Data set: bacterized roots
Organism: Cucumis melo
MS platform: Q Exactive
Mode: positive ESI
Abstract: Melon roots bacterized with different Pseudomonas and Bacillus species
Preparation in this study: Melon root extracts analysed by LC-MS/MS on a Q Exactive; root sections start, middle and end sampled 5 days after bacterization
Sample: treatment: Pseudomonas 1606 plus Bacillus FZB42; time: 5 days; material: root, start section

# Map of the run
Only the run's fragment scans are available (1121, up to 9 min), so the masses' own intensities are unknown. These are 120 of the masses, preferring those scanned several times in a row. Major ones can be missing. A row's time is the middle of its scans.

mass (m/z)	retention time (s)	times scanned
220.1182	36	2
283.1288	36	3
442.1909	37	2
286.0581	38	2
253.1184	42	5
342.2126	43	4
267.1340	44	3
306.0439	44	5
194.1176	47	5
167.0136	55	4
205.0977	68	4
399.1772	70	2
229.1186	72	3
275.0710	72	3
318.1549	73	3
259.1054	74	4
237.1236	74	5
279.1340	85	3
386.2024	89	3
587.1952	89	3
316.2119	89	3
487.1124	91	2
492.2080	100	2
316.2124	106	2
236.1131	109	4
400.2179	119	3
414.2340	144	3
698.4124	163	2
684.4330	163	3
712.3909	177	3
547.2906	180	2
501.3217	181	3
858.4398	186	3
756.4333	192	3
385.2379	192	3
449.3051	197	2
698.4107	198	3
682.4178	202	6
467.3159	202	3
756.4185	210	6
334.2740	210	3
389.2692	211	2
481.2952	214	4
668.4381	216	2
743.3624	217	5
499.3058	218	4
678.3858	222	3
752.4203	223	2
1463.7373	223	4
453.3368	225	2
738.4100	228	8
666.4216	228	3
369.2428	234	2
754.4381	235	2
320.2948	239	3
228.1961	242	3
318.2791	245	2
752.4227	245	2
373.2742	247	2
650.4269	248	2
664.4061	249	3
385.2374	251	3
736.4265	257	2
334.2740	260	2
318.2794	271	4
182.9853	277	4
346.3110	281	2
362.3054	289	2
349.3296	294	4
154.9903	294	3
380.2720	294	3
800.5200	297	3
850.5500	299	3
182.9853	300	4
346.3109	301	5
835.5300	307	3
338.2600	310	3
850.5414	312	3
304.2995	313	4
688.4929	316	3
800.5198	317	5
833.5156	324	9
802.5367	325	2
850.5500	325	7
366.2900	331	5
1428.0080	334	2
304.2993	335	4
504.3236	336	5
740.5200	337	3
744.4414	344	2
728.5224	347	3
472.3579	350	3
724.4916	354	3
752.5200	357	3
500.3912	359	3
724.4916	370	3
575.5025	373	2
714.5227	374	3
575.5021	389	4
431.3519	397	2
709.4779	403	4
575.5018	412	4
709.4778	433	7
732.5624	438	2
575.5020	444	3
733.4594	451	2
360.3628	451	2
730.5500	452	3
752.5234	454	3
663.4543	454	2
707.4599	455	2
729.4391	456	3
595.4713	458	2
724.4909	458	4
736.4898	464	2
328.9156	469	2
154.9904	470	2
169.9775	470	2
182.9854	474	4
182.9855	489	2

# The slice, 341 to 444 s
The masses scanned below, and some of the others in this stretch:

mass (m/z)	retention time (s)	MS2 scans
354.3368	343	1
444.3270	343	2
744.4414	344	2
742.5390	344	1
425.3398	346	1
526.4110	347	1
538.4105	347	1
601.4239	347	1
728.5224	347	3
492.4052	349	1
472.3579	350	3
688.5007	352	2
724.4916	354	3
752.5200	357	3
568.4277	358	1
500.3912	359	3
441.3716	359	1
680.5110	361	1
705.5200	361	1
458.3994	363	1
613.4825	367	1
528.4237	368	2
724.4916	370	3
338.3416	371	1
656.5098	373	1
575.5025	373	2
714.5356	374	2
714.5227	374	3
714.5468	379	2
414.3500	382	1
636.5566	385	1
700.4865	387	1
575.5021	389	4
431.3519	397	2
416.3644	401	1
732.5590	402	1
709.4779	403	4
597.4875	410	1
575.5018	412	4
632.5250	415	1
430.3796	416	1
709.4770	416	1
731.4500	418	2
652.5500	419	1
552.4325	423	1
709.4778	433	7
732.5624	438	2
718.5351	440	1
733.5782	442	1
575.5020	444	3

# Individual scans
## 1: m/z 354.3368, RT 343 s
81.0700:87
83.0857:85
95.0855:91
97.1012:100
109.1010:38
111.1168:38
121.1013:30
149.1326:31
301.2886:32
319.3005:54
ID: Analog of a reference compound (NCCCCCCCCCCCCCCCC(=O)C1CCCCC1); mass difference +15.9949, +O. Ion C22H44NO2+, neutral C22H43NO2. The scaffold is a hypothesis.
Peak formulas, by exact mass: 81.0700: C6H9+ | 83.0857: C6H11+ | 95.0855: C7H11+ | 97.1012: C7H13+ | 109.1010: C8H13+ | 111.1168: C8H15+ | 149.1326: C11H17+ | 319.3005: C22H39O+ (H2O + NH3 lost)

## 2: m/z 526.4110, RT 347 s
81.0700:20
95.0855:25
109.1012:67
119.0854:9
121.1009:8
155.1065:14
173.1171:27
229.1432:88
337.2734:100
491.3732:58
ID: Ion formula C30H56NO6+; adduct and structure open. Likely class: Glycerolipids.
Peak formulas, by exact mass: 81.0700: C6H9+ | 95.0855: C7H11+ | 109.1012: C8H13+ | 119.0854: C9H11+ | 155.1065: C9H15O2+ | 173.1171: C9H17O3+ | 229.1432: C12H21O4+ | 337.2734: C21H37O3+ | 491.3732: C30H51O5+ (H2O + NH3 lost)

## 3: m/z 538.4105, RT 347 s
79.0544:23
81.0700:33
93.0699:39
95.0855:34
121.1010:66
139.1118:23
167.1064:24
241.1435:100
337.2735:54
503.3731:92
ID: Ion formula C31H56NO6+; adduct and structure open.
Peak formulas, by exact mass: 79.0544: C6H7+ | 81.0700: C6H9+ | 93.0699: C7H9+ | 95.0855: C7H11+ | 139.1118: C9H15O+ | 167.1064: C10H15O2+ | 241.1435: C13H21O4+ | 337.2735: C21H37O3+ | 503.3731: C31H51O5+ (H2O + NH3 lost)

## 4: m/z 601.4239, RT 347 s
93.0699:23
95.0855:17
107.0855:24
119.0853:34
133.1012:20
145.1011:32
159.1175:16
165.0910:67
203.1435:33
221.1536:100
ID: Ion formula C40H57O4+; adduct and structure open. Likely class: Prenol lipids.
Peak formulas, by exact mass: 93.0699: C7H9+ | 95.0855: C7H11+ | 107.0855: C8H11+ | 119.0853: C9H11+ | 133.1012: C10H13+ | 145.1011: C11H13+ | 159.1175: C12H15+ | 165.0910: C10H13O2+ | 203.1435: C14H19O+ | 221.1536: C14H21O2+

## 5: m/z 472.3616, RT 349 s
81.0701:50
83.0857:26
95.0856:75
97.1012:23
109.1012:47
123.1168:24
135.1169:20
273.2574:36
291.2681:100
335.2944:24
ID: Ion C26H50NO6+, likely [M+NH4]+ of C26H46O6; structure open.
Peak formulas, by exact mass: 81.0701: C6H9+ | 83.0857: C6H11+ | 95.0856: C7H11+ | 97.1012: C7H13+ | 109.1012: C8H13+ | 123.1168: C9H15+ | 135.1169: C10H15+ | 291.2681: C20H35O+ | 335.2944: C22H39O2+

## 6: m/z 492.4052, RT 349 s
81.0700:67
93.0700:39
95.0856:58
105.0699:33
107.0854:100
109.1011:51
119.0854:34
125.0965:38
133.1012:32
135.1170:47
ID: Ion C30H54NO4+, likely [M+NH4]+ of C30H50O4; structure open. Likely class: Prenol lipids.
Ranked candidates for C30H50O4 [M+NH4]+: eichlerianic acid, C=C(C)C1CCC2(C)C(CCC3C(C4(C)CCC(C(C)(C)O)O4)CCC32C)C1(C)CCC(=O)O, p=0.34 | CC(C)=CCCC(C)=CCCC(C)=CCCC=C(C)CC=CC1(C)CCC(C(C)(C)OO)OO1, p=0.05 | C=C(C)C(=O)CCC(C)(O)C1CCC2(C)C1C(O)CC1C3(C)CCC(O)C(C)(C)C3CCC12C, p=0.05 | none of these, p=0.56
Peak formulas, by exact mass: 81.0700: C6H9+ | 93.0700: C7H9+ | 95.0856: C7H11+ | 105.0699: C8H9+ | 107.0854: C8H11+ | 109.1011: C8H13+ | 119.0854: C9H11+ | 125.0965: C8H13O+ | 133.1012: C10H13+ | 135.1170: C10H15+

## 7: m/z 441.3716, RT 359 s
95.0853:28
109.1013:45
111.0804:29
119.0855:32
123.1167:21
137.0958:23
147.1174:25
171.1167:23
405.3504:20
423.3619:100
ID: Ion C30H49O2+, likely [M+H]+ of C30H48O2; structure open. Likely class: Steroids and steroid derivatives.
Peak formulas, by exact mass: 95.0853: C7H11+ | 109.1013: C8H13+ | 111.0804: C7H11O+ | 119.0855: C9H11+ | 123.1167: C9H15+ | 137.0958: C9H13O+ | 147.1174: C11H15+ | 171.1167: C13H15+ | 405.3504: C30H45+ (2 H2O lost) | 423.3619: C30H47O+ (H2O lost)

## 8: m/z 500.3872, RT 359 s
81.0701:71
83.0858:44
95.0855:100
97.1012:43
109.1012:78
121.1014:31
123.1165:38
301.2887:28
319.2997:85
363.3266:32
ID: Best formula C28H54NO4P as [M+H]+; not identified further.
Peak formulas, by exact mass: 81.0701: C6H9+ | 83.0858: C6H11+ | 95.0855: C7H11+ | 97.1012: C7H13+ | 109.1012: C8H13+ | 123.1165: C9H15+ | 301.2887: C22H37+ | 319.2997: C22H39O+

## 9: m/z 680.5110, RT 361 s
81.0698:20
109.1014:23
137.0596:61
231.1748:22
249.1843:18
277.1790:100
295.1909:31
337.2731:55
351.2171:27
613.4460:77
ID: Ion C39H70NO8+, likely [M+NH4]+ of C39H66O8; structure open.
Peak formulas, by exact mass: 81.0698: C6H9+ | 109.1014: C8H13+ | 137.0596: C8H9O2+ | 231.1748: C16H23O+ | 249.1843: C16H25O2+ | 277.1790: C17H25O3+ | 295.1909: C17H27O4+ | 337.2731: C21H37O3+ | 351.2171: C20H31O5+ | 613.4460: C38H61O6+

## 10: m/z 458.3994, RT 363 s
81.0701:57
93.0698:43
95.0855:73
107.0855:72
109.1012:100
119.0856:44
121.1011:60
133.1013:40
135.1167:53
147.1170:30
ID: Elutes with scan 7, and together they fit one molecule, C30H48O2, as [M+H]+ there and [M+NH4]+ here. That would make the ion C30H52NO2+.
Peak formulas, by exact mass: 81.0701: C6H9+ | 93.0698: C7H9+ | 95.0855: C7H11+ | 107.0855: C8H11+ | 109.1012: C8H13+ | 119.0856: C9H11+ | 133.1013: C10H13+ | 135.1167: C10H15+ | 147.1170: C11H15+

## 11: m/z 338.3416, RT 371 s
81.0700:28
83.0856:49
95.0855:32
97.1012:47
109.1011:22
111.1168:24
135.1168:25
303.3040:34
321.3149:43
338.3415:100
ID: Ion C22H44NO+, likely [M+H]+ of C22H43NO; structure open. Likely class: Fatty Acyls.
Peak formulas, by exact mass: 81.0700: C6H9+ | 83.0856: C6H11+ | 95.0855: C7H11+ | 97.1012: C7H13+ | 109.1011: C8H13+ | 111.1168: C8H15+ | 135.1168: C10H15+ | 303.3040: C22H39+ (H2O + NH3 lost) | 321.3149: C22H41O+ (NH3 lost) | 338.3415: C22H44NO+ precursor

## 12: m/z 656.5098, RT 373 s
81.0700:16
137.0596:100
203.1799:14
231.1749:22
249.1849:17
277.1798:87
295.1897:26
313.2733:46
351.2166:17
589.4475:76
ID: Ion C37H70NO8+, likely [M+NH4]+ of C37H66O8; structure open.
Peak formulas, by exact mass: 81.0700: C6H9+ | 137.0596: C8H9O2+ | 203.1799: C15H23+ | 231.1749: C16H23O+ | 249.1849: C16H25O2+ | 277.1798: C17H25O3+ | 295.1897: C17H27O4+ | 313.2733: C19H37O3+ | 351.2166: C20H31O5+ | 589.4475: C36H61O6+

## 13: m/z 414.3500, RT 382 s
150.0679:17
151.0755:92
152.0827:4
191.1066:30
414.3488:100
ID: Tentative formulas, best first: C24H49NO2P+, score 0.23.

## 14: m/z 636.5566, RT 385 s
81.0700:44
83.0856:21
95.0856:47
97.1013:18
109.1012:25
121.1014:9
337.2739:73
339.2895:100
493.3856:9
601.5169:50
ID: diacylglycerol; DG 18:1_18:2; C39H70O5; [M+NH4]+. Double-bond positions are not determined.
Peak formulas, by exact mass: 81.0700: C6H9+ | 83.0856: C6H11+ | 95.0856: C7H11+ | 97.1013: C7H13+ | 109.1012: C8H13+ | 337.2739: C21H37O3+ | 339.2895: C21H39O3+ | 601.5169: C39H69O4+ (H2O + NH3 lost)

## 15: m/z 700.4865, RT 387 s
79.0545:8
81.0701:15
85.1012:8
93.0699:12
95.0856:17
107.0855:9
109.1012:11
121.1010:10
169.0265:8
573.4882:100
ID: Small ions: 109.1012 C8H13+, 107.0855 C8H11+, 95.0856 C7H11+, 93.0699 C7H9+, 85.1012 C6H13+, 81.0701 C6H9+, 79.0545 C6H7+.

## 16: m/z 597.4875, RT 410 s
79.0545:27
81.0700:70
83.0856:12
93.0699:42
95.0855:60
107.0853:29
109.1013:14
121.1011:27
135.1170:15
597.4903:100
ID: Best ion formula, uncertain: C39H65O4+.
Peak formulas, by exact mass: 79.0545: C6H7+ | 81.0700: C6H9+ | 83.0856: C6H11+ | 93.0699: C7H9+ | 95.0855: C7H11+ | 107.0853: C8H11+ | 109.1013: C8H13+ | 135.1170: C10H15+ | 597.4903: C39H65O4+ precursor

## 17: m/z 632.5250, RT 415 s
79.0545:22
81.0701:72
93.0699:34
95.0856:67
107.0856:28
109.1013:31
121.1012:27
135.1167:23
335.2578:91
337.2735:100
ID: Lipid: DG 18:2_18:3 (C39H66O5, [M+NH4]+).
Peak formulas, by exact mass: 79.0545: C6H7+ | 81.0701: C6H9+ | 93.0699: C7H9+ | 95.0856: C7H11+ | 107.0856: C8H11+ | 109.1013: C8H13+ | 135.1167: C10H15+ | 335.2578: C21H35O3+ | 337.2735: C21H37O3+

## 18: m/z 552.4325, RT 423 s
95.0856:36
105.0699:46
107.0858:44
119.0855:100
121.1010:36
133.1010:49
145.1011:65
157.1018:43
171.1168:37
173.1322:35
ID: Small ions: 173.1322 C13H17+, 171.1168 C13H15+, 157.1018 C12H13+, 145.1011 C11H13+, 133.1010 C10H13+, 119.0855 C9H11+, 107.0858 C8H11+, 105.0699 C8H9+, 95.0856 C7H11+.

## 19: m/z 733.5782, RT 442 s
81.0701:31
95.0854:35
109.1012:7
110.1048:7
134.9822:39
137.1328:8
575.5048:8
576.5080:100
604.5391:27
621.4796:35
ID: Small ions: 137.1328 C10H17+, 109.1012 C8H13+, 95.0854 C7H11+, 81.0701 C6H9+.

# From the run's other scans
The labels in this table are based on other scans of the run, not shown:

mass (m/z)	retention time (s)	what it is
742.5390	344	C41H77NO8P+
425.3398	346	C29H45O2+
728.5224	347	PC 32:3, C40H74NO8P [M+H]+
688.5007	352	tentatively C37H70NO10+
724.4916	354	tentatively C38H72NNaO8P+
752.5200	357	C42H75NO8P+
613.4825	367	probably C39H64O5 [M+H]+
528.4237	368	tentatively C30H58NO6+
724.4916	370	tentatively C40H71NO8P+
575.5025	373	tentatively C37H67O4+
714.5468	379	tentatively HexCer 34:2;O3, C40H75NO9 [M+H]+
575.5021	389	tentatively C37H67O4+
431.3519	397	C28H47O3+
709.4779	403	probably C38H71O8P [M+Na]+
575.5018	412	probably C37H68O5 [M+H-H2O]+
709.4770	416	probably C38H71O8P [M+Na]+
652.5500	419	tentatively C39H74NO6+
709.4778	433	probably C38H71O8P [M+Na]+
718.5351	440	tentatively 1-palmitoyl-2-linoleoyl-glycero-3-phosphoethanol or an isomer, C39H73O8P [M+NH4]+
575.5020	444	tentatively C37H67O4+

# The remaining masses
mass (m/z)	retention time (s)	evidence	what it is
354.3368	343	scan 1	C22H44NO2+
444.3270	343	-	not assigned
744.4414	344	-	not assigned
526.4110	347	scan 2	C30H56NO6+
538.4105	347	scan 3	C31H56NO6+
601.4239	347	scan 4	C40H57O4+
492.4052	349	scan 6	probably C30H50O4 [M+NH4]+
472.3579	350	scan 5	probably C26H46O6 [M+NH4]+
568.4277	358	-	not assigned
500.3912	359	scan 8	probably C28H54NO4P [M+H]+
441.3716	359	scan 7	probably C30H48O2 [M+H]+
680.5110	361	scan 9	probably C39H66O8 [M+NH4]+
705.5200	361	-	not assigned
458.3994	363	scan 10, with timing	probably [M+NH4]+ of the molecule that gives 441.3716 (C30H48O2)
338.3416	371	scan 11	probably C22H43NO [M+H]+
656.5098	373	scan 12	probably C37H66O8 [M+NH4]+
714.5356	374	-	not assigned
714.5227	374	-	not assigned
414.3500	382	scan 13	not assigned
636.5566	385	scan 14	DG 18:1_18:2, C39H70O5 [M+NH4]+
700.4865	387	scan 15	not assigned
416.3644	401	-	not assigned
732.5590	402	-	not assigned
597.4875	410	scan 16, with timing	probably [M+H-H2O]+ of the molecule that gives 632.5250 (DG 18:2_18:3)
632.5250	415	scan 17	DG 18:2_18:3, C39H66O5 [M+NH4]+
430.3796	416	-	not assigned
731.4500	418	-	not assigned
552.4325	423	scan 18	not assigned
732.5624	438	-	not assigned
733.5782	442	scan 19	not assigned

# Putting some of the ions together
- At 359 s, 2 masses probably come from one molecule, C30H48O2: 441.3716 [M+H]+ and 458.3994 [M+NH4]+.
- At 415 s, 2 masses probably come from one molecule, DG 18:2_18:3 (C39H66O5): 632.5250 [M+NH4]+ and 597.4875 [M+H-H2O]+.